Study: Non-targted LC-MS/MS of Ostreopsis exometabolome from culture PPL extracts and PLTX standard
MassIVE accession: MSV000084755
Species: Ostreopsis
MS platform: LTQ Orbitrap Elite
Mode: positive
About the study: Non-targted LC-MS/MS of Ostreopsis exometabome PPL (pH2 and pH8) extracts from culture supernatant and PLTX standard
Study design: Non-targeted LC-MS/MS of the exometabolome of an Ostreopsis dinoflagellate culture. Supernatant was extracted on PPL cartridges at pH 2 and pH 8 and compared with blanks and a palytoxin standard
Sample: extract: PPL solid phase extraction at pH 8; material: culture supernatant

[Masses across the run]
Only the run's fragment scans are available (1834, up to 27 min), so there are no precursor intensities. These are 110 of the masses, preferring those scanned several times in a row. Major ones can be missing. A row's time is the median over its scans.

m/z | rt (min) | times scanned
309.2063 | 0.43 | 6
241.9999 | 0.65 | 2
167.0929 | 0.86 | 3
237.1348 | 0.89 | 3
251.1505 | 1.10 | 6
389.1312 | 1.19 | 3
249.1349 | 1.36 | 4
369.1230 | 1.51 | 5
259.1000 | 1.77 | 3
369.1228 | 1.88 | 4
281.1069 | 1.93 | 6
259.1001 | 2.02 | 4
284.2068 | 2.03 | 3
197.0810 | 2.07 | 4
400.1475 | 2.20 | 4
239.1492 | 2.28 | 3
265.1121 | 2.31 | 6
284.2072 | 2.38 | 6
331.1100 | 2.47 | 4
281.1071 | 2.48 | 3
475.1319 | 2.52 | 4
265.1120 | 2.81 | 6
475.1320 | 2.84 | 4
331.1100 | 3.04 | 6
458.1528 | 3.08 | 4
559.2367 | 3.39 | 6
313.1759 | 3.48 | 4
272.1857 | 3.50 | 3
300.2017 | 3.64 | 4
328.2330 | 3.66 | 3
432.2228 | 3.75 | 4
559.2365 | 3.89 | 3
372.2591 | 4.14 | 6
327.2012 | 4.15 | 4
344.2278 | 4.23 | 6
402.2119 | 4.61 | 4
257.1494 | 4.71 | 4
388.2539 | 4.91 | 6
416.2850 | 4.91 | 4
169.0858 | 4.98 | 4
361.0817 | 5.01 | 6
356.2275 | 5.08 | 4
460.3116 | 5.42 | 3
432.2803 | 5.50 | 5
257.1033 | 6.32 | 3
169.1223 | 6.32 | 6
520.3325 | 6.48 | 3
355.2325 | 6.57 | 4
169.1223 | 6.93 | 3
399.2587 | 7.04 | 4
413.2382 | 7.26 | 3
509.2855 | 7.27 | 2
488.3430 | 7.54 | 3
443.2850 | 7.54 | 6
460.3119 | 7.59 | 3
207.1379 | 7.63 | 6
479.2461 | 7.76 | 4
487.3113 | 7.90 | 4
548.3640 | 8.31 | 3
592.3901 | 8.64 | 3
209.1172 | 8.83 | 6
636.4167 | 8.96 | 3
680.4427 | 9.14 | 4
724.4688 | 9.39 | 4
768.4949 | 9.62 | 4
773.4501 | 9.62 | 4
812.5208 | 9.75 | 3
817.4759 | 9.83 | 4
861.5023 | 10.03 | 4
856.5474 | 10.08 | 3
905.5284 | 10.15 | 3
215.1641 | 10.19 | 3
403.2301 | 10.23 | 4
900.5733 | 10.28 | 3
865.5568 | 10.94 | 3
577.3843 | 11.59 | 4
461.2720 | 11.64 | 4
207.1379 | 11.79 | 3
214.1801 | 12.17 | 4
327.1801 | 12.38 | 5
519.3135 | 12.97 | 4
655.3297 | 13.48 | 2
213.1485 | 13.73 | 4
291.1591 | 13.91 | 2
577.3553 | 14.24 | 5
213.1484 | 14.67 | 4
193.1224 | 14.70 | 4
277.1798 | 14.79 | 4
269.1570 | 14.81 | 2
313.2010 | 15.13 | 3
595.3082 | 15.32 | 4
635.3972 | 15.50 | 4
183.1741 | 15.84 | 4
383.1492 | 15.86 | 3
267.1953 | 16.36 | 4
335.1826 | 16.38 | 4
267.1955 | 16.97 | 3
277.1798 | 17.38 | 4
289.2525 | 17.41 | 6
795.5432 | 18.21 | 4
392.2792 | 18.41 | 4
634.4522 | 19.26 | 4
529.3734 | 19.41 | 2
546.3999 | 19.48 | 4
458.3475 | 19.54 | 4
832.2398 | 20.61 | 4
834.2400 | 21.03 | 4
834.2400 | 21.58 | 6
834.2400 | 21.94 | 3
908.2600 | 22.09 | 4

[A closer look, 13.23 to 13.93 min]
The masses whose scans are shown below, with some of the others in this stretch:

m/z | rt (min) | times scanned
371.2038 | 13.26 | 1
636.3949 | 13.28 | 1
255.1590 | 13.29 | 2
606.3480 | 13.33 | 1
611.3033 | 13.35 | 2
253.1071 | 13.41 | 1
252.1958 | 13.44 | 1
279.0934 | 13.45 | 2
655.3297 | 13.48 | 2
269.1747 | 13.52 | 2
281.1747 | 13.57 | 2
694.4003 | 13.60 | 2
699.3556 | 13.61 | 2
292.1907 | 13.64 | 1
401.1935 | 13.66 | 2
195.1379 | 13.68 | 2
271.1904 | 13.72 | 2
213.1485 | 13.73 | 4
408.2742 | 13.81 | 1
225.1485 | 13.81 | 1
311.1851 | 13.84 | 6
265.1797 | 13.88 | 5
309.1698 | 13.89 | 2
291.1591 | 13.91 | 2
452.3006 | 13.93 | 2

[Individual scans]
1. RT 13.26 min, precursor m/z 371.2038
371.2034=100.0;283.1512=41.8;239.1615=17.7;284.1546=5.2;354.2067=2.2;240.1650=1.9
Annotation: C17H32NaO7+; most likely C17H32O7 as [M+Na]+. No structure assigned.
Fragment ions:
  371.2034 precursor
  283.1512 C13H24NaO5+ (loss of C4H8O2)
  239.1615 C12H24NaO3+ (loss of C5H8O4)

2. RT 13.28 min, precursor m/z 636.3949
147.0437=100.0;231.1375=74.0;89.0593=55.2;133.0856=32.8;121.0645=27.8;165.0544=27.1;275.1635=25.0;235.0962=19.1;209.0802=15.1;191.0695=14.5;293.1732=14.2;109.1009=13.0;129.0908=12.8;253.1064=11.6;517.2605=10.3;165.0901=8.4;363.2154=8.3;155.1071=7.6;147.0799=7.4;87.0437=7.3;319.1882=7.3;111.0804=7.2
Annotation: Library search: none. No formula scored well. Small ions: 133.0856 C6H13O3+, 129.0908 C7H13O2+, 121.0645 C8H9O+, 111.0804 C7H11O+, 109.1009 C8H13+, 89.0593 C4H9O2+, 87.0437 C4H7O2+. Commonly read as 133.0856 (polyethylene glycol unit), 89.0593 (polyethylene glycol unit), though other structures fit.

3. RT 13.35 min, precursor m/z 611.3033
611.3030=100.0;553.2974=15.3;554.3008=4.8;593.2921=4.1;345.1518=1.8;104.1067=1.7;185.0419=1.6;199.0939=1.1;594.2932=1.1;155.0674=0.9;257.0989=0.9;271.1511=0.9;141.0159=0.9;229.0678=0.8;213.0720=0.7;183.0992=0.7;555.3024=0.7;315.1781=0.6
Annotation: Ion formula probably C29H48NaO12+.
Fragment ions:
  611.3030 precursor
  593.2921 C29H46NaO11+ (loss of H2O)
  553.2974 C27H46NaO10+ (loss of C2H2O2)
  345.1518 C14H26NaO8+
  315.1781 C14H28NaO6+
  271.1511 C12H24NaO5+
  257.0989 C10H18NaO6+
  229.0678 C8H14NaO6+
  199.0939 C8H16NaO4+
  185.0419 C6H10NaO5+
  183.0992 C8H16NaO3+
  155.0674 C6H12NaO3+
  141.0159 C4H6NaO4+

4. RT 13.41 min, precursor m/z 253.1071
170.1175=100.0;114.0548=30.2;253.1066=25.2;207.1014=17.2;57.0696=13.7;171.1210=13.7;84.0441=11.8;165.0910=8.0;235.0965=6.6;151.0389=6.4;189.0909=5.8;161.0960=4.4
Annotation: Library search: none. No formula scored well. Losses from the precursor: CH2O2 to 207.1014. Small ions: 165.0910 C10H13O2+, 114.0548 C5H8NO2+, 84.0441 C4H6NO+, 57.0696 C4H9+.

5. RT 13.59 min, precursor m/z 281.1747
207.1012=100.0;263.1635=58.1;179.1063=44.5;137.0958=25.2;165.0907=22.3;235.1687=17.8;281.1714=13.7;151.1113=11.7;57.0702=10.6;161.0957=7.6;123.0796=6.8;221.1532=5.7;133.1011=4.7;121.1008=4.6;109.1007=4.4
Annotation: Ion formula C16H25O4+; adduct and structure open.
Fragment ions:
  281.1714 precursor
  263.1635 C16H23O3+ (loss of H2O)
  235.1687 C15H23O2+ (loss of CH2O2)
  221.1532 C14H21O2+ (loss of C2H4O2)
  207.1012 C12H15O3+ (loss of C4H10O)
  179.1063 C11H15O2+ (loss of C5H10O2)
  165.0907 C10H13O2+ (loss of C6H12O2)
  161.0957 C11H13O+ (loss of C5H12O3)
  151.1113 C10H15O+ (loss of C6H10O3)
  137.0958 C9H13O+ (loss of C7H12O3)
  133.1011 C10H13+ (loss of C6H12O4)
  123.0796 C8H11O+ (loss of C8H14O3)
  121.1008 C9H13+ (loss of C7H12O4)
  109.1007 C8H13+ (loss of C8H12O4)
  57.0702 C4H9+

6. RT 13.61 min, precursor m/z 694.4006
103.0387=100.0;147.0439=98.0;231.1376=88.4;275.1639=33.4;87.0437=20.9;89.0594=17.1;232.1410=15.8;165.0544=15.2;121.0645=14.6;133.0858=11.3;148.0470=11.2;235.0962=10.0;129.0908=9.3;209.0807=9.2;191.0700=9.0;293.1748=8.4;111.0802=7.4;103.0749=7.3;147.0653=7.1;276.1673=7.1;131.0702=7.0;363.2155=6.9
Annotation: C33H60NO14+; most likely C33H56O14 as [M+NH4]+. No structure assigned.
Fragment ions:
  363.2155 C21H31O5+
  293.1748 C17H25O4+
  275.1639 C17H23O3+
  235.0962 C13H15O4+
  231.1376 C15H19O2+
  209.0807 C11H13O4+
  191.0700 C11H11O3+
  165.0544 C9H9O3+
  147.0653 C6H11O4+
  147.0439 C9H7O2+
  133.0858 C6H13O3+
  131.0702 C6H11O3+
  129.0908 C7H13O2+
  121.0645 C8H9O+
  111.0802 C7H11O+
  103.0749 C5H11O2+
  103.0387 C4H7O3+
  89.0594 C4H9O2+
  87.0437 C4H7O2+

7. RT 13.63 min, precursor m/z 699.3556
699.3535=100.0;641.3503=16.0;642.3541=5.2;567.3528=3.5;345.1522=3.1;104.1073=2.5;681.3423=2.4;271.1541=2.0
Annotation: Elutes with scan 6, and together they fit one molecule, C33H56O14, as [M+NH4]+ there and [M+Na]+ here. So this ion is probably C33H56NaO14+.
Fragment ions:
  699.3535 precursor
  567.3528 C31H51O9+ (loss of C2H5NaO5)
  345.1522 C14H26NaO8+
  271.1541 C14H23O5+

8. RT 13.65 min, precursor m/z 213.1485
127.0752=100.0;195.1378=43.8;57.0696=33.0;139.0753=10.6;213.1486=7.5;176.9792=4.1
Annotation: Ion formula C12H21O3+; adduct and structure open.
Fragment ions:
  213.1486 precursor
  195.1378 C12H19O2+ (loss of H2O)
  139.0753 C8H11O2+ (loss of C4H10O)
  127.0752 C7H11O2+ (loss of C5H10O)
  57.0696 C4H9+ (loss of C8H12O3)

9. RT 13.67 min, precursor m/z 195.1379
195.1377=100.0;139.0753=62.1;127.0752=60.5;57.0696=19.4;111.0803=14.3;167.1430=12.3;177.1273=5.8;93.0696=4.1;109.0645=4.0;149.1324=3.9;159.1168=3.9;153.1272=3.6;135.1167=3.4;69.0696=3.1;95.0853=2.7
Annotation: Ion formula C12H19O2+; adduct and structure open.
Fragment ions:
  195.1377 precursor
  177.1273 C12H17O+ (loss of H2O)
  167.1430 C11H19O+ (loss of CO)
  159.1168 C12H15+ (loss of 2 H2O)
  153.1272 C10H17O+ (loss of C2H2O)
  149.1324 C11H17+ (loss of CH2O2)
  139.0753 C8H11O2+ (loss of C4H8)
  135.1167 C10H15+ (loss of C2H4O2)
  127.0752 C7H11O2+ (loss of C5H8)
  111.0803 C7H11O+ (loss of C5H8O)
  109.0645 C7H9O+ (loss of C5H10O)
  95.0853 C7H11+ (loss of C5H8O2)
  93.0696 C7H9+ (loss of C5H10O2)
  69.0696 C5H9+ (loss of C7H10O2)
  57.0696 C4H9+ (loss of C8H10O2)

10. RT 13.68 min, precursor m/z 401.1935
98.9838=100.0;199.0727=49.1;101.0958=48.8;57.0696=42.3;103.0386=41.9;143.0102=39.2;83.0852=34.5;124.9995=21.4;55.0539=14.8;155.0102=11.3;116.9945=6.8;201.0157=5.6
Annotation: C16H34O9P+; most likely C16H33O9P as [M+H]+. No structure assigned.
Fragment ions:
  201.0157 C4H10O7P+
  199.0727 C6H16O5P+
  155.0102 C3H8O5P+
  143.0102 C2H8O5P+
  124.9995 C2H6O4P+
  103.0386 C4H7O3+
  101.0958 C6H13O+
  98.9838 H4O4P+
  83.0852 C6H11+
  57.0696 C4H9+
  55.0539 C4H7+
Chance of each structure for C16H33O9P [M+H]+:
  CCCCOCCOP(=O)(OCCOCCCC)OCCOCC(=O)O (in silico) 0.19
  something else 0.81

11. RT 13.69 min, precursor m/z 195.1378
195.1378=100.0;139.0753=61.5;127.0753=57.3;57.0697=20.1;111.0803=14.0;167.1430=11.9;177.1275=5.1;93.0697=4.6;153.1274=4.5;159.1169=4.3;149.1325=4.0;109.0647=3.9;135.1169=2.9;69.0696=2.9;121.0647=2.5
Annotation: Ion formula C12H19O2+; adduct and structure open.
Fragment ions:
  195.1378 precursor
  177.1275 C12H17O+ (loss of H2O)
  167.1430 C11H19O+ (loss of CO)
  159.1169 C12H15+ (loss of 2 H2O)
  153.1274 C10H17O+ (loss of C2H2O)
  149.1325 C11H17+ (loss of CH2O2)
  139.0753 C8H11O2+ (loss of C4H8)
  135.1169 C10H15+ (loss of C2H4O2)
  127.0753 C7H11O2+ (loss of C5H8)
  121.0647 C8H9O+ (loss of C4H10O)
  111.0803 C7H11O+ (loss of C5H8O)
  109.0647 C7H9O+ (loss of C5H10O)
  93.0697 C7H9+ (loss of C5H10O2)
  69.0696 C5H9+ (loss of C7H10O2)
  57.0697 C4H9+ (loss of C8H10O2)

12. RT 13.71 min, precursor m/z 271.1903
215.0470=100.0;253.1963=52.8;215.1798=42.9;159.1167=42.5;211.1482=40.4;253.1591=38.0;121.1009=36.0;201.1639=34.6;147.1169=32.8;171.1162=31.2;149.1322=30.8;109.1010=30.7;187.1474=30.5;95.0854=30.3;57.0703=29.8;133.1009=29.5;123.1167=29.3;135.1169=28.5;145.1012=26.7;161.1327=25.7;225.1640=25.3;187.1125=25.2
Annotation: C15H27O4+; most likely C15H26O4 as [M+H]+. No structure assigned. A better scan would help confirm this.
Fragment ions:
  187.1474 C14H19+
  187.1125 C13H15O+
  171.1162 C13H15+
  161.1327 C12H17+
  159.1167 C12H15+
  149.1322 C11H17+ (loss of C4H10O4)
  147.1169 C11H15+
  145.1012 C11H13+
  135.1169 C10H15+ (loss of C5H12O4)
  133.1009 C10H13+
  123.1167 C9H15+ (loss of C6H12O4)
  121.1009 C9H13+ (loss of C6H14O4)
  109.1010 C8H13+ (loss of C7H14O4)
  95.0854 C7H11+ (loss of C8H16O4)
  57.0703 C4H9+

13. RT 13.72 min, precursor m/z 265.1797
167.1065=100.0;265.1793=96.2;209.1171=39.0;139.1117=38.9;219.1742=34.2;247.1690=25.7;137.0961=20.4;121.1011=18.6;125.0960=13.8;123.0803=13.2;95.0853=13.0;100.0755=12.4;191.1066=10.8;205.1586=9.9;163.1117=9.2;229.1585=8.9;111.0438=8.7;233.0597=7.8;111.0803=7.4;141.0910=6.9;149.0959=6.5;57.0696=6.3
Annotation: Ion formula C16H25O3+; adduct and structure open.
Fragment ions:
  265.1793 precursor
  247.1690 C16H23O2+ (loss of H2O)
  229.1585 C16H21O+ (loss of 2 H2O)
  219.1742 C15H23O+ (loss of CH2O2)
  209.1171 C12H17O3+ (loss of C4H8)
  205.1586 C14H21O+ (loss of C2H4O2)
  191.1066 C12H15O2+ (loss of C4H10O)
  167.1065 C10H15O2+ (loss of C6H10O)
  163.1117 C11H15O+ (loss of C5H10O2)
  149.0959 C10H13O+ (loss of C6H12O2)
  141.0910 C8H13O2+ (loss of C8H12O)
  139.1117 C9H15O+ (loss of C7H10O2)
  137.0961 C9H13O+ (loss of C7H12O2)
  125.0960 C8H13O+ (loss of C8H12O2)
  123.0803 C8H11O+ (loss of C8H14O2)
  121.1011 C9H13+ (loss of C7H12O3)
  111.0803 C7H11O+ (loss of C9H14O2)
  111.0438 C6H7O2+ (loss of C10H18O)
  95.0853 C7H11+ (loss of C9H14O3)
  57.0696 C4H9+

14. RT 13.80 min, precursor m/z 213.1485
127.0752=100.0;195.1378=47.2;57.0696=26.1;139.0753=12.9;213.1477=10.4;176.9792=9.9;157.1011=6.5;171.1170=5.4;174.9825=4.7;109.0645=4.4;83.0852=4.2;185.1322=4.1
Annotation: Ion formula C12H21O3+; adduct and structure open.
Fragment ions:
  213.1477 precursor
  195.1378 C12H19O2+ (loss of H2O)
  139.0753 C8H11O2+ (loss of C4H10O)
  127.0752 C7H11O2+ (loss of C5H10O)
  109.0645 C7H9O+ (loss of C5H12O2)
  83.0852 C6H11+ (loss of C6H10O3)
  57.0696 C4H9+ (loss of C8H12O3)

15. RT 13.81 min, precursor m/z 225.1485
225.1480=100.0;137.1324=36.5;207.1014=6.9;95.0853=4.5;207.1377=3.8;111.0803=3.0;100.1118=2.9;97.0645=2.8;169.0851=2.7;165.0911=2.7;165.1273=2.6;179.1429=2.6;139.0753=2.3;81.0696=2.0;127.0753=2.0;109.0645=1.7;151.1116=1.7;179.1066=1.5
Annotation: Ion formula C13H21O3+; adduct and structure open.
Fragment ions:
  225.1480 precursor
  207.1377 C13H19O2+ (loss of H2O)
  179.1429 C12H19O+ (loss of CH2O2)
  179.1066 C11H15O2+ (loss of C2H6O)
  169.0851 C9H13O3+ (loss of C4H8)
  165.1273 C11H17O+ (loss of C2H4O2)
  165.0911 C10H13O2+ (loss of C3H8O)
  151.1116 C10H15O+ (loss of C3H6O2)
  139.0753 C8H11O2+ (loss of C5H10O)
  137.1324 C10H17+ (loss of C3H4O3)
  127.0753 C7H11O2+ (loss of C6H10O)
  111.0803 C7H11O+ (loss of C6H10O2)
  109.0645 C7H9O+ (loss of C6H12O2)
  97.0645 C6H9O+ (loss of C7H12O2)
  95.0853 C7H11+ (loss of C6H10O3)
  81.0696 C6H9+ (loss of C7H12O3)

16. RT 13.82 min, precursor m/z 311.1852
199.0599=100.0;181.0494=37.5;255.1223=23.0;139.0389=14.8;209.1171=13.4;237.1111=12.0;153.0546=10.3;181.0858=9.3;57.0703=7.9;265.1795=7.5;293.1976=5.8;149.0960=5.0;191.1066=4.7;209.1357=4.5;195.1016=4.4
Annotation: Ion formula C17H27O5+; adduct and structure open.
Fragment ions:
  265.1795 C16H25O3+ (loss of CH2O2)
  255.1223 C13H19O5+ (loss of C4H8)
  237.1111 C13H17O4+ (loss of C4H10O)
  209.1171 C12H17O3+ (loss of C5H10O2)
  199.0599 C9H11O5+ (loss of C8H16)
  195.1016 C11H15O3+ (loss of C6H12O2)
  191.1066 C12H15O2+ (loss of C5H12O3)
  181.0858 C10H13O3+ (loss of C7H14O2)
  181.0494 C9H9O4+ (loss of C8H18O)
  153.0546 C8H9O3+ (loss of C9H18O2)
  149.0960 C10H13O+ (loss of C7H14O4)
  139.0389 C7H7O3+ (loss of C10H20O2)
  57.0703 C4H9+

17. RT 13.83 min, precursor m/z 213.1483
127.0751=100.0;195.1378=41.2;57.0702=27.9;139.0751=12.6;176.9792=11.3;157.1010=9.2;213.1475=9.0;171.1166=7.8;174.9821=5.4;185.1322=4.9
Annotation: Ion formula C12H21O3+; adduct and structure open.
Fragment ions:
  213.1475 precursor
  195.1378 C12H19O2+ (loss of H2O)
  139.0751 C8H11O2+ (loss of C4H10O)
  127.0751 C7H11O2+ (loss of C5H10O)
  57.0702 C4H9+ (loss of C8H12O3)

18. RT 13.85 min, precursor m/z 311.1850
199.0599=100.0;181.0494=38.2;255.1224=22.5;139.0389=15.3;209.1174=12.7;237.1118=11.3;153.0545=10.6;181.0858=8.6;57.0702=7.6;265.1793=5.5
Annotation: Ion formula C17H27O5+; adduct and structure open.
Fragment ions:
  265.1793 C16H25O3+ (loss of CH2O2)
  255.1224 C13H19O5+ (loss of C4H8)
  237.1118 C13H17O4+ (loss of C4H10O)
  209.1174 C12H17O3+ (loss of C5H10O2)
  199.0599 C9H11O5+ (loss of C8H16)
  181.0858 C10H13O3+ (loss of C7H14O2)
  181.0494 C9H9O4+ (loss of C8H18O)
  153.0545 C8H9O3+ (loss of C9H18O2)
  139.0389 C7H7O3+ (loss of C10H20O2)
  57.0702 C4H9+

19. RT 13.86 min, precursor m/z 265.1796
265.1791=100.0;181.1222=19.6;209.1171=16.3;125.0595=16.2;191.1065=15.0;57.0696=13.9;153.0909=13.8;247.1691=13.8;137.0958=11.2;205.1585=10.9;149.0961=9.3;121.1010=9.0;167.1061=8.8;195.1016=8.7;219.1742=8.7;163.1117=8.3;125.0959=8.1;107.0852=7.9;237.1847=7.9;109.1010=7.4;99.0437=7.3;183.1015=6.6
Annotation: Ion formula C16H25O3+; adduct and structure open.
Fragment ions:
  265.1791 precursor
  247.1691 C16H23O2+ (loss of H2O)
  237.1847 C15H25O2+ (loss of CO)
  219.1742 C15H23O+ (loss of CH2O2)
  209.1171 C12H17O3+ (loss of C4H8)
  205.1585 C14H21O+ (loss of C2H4O2)
  195.1016 C11H15O3+ (loss of C5H10)
  191.1065 C12H15O2+ (loss of C4H10O)
  183.1015 C10H15O3+ (loss of C6H10)
  181.1222 C11H17O2+ (loss of C5H8O)
  167.1061 C10H15O2+ (loss of C6H10O)
  163.1117 C11H15O+ (loss of C5H10O2)
  153.0909 C9H13O2+ (loss of C7H12O)
  149.0961 C10H13O+ (loss of C6H12O2)
  137.0958 C9H13O+ (loss of C7H12O2)
  125.0959 C8H13O+ (loss of C8H12O2)
  125.0595 C7H9O2+ (loss of C9H16O)
  121.1010 C9H13+ (loss of C7H12O3)
  109.1010 C8H13+ (loss of C8H12O3)
  107.0852 C8H11+ (loss of C8H14O3)
  99.0437 C5H7O2+ (loss of C11H18O)
  57.0696 C4H9+

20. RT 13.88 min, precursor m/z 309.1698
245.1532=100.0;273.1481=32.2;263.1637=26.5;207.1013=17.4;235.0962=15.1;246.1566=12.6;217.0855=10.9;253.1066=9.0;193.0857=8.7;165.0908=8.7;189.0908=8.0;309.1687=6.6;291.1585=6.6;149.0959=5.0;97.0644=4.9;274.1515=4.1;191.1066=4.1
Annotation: Ion formula C17H25O5+; adduct and structure open.
Fragment ions:
  309.1687 precursor
  291.1585 C17H23O4+ (loss of H2O)
  273.1481 C17H21O3+ (loss of 2 H2O)
  263.1637 C16H23O3+ (loss of CH2O2)
  253.1066 C13H17O5+ (loss of C4H8)
  245.1532 C16H21O2+ (loss of CH2O2 + H2O)
  235.0962 C13H15O4+ (loss of C4H10O)
  207.1013 C12H15O3+ (loss of C5H10O2)
  193.0857 C11H13O3+ (loss of C6H12O2)
  191.1066 C12H15O2+ (loss of C5H10O3)
  189.0908 C12H13O2+ (loss of C5H12O3)
  165.0908 C10H13O2+ (loss of C7H12O3)
  149.0959 C10H13O+ (loss of C7H12O4)
  97.0644 C6H9O+

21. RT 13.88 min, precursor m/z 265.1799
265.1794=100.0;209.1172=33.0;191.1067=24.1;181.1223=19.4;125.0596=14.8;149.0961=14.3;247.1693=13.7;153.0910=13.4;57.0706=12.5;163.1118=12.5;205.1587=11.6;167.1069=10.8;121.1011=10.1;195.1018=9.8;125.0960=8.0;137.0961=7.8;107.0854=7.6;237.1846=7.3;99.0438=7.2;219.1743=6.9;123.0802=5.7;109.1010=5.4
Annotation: Ion formula C16H25O3+; adduct and structure open.
Fragment ions:
  265.1794 precursor
  247.1693 C16H23O2+ (loss of H2O)
  237.1846 C15H25O2+ (loss of CO)
  219.1743 C15H23O+ (loss of CH2O2)
  209.1172 C12H17O3+ (loss of C4H8)
  205.1587 C14H21O+ (loss of C2H4O2)
  195.1018 C11H15O3+ (loss of C5H10)
  191.1067 C12H15O2+ (loss of C4H10O)
  181.1223 C11H17O2+ (loss of C5H8O)
  167.1069 C10H15O2+ (loss of C6H10O)
  163.1118 C11H15O+ (loss of C5H10O2)
  153.0910 C9H13O2+ (loss of C7H12O)
  149.0961 C10H13O+ (loss of C6H12O2)
  137.0961 C9H13O+ (loss of C7H12O2)
  125.0960 C8H13O+ (loss of C8H12O2)
  125.0596 C7H9O2+ (loss of C9H16O)
  123.0802 C8H11O+ (loss of C8H14O2)
  121.1011 C9H13+ (loss of C7H12O3)
  109.1010 C8H13+ (loss of C8H12O3)
  107.0854 C8H11+ (loss of C8H14O3)
  99.0438 C5H7O2+ (loss of C11H18O)
  57.0706 C4H9+

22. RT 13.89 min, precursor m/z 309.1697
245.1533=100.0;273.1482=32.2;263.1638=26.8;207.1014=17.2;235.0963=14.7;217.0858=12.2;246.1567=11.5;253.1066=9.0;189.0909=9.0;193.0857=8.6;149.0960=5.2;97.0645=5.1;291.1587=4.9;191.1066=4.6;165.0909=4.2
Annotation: Ion formula C17H25O5+; adduct and structure open.
Fragment ions:
  291.1587 C17H23O4+ (loss of H2O)
  273.1482 C17H21O3+ (loss of 2 H2O)
  263.1638 C16H23O3+ (loss of CH2O2)
  253.1066 C13H17O5+ (loss of C4H8)
  245.1533 C16H21O2+ (loss of CH2O2 + H2O)
  235.0963 C13H15O4+ (loss of C4H10O)
  207.1014 C12H15O3+ (loss of C5H10O2)
  193.0857 C11H13O3+ (loss of C6H12O2)
  191.1066 C12H15O2+ (loss of C5H10O3)
  189.0909 C12H13O2+ (loss of C5H12O3)
  165.0909 C10H13O2+ (loss of C7H12O3)
  149.0960 C10H13O+ (loss of C7H12O4)
  97.0645 C6H9O+

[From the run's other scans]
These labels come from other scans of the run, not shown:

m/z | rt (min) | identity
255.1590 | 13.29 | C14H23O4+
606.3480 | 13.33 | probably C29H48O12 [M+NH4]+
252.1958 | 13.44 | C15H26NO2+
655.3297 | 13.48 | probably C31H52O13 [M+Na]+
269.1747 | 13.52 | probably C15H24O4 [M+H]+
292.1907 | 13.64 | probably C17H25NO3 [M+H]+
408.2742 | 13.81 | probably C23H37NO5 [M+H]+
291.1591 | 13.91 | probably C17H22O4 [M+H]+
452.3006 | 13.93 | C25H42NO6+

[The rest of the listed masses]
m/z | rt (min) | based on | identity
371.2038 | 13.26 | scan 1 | probably C17H32O7 [M+Na]+
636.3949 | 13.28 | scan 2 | no label
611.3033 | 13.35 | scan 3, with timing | probably [M+Na]+ of the molecule that gives 606.3480 (C29H48O12)
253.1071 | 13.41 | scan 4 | no label
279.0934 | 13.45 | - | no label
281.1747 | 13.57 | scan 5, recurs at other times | C16H25O4+ (perhaps background, or a peak's tail)
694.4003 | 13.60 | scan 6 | probably C33H56O14 [M+NH4]+
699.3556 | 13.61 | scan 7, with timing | probably [M+Na]+ of the molecule that gives 694.4003 (C33H56O14)
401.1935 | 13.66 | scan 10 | probably C16H33O9P [M+H]+
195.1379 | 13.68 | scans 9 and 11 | C12H19O2+
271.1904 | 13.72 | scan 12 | probably C15H26O4 [M+H]+
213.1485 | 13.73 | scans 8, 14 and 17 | C12H21O3+
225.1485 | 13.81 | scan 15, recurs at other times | C13H21O3+ (perhaps background, or a peak's tail)
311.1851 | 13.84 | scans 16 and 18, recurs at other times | C17H27O5+ (perhaps background, or a peak's tail)
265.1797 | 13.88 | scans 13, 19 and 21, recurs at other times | C16H25O3+ (perhaps background, or a peak's tail)
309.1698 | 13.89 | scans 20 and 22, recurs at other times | C17H25O5+ (perhaps background, or a peak's tail)

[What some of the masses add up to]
- At 13.33 min, 2 masses probably come from one molecule, C29H48O12: 606.3480 [M+NH4]+ and 611.3033 [M+Na]+.
- At 13.60 min, 2 masses probably come from one molecule, C33H56O14: 694.4003 [M+NH4]+ and 699.3556 [M+Na]+.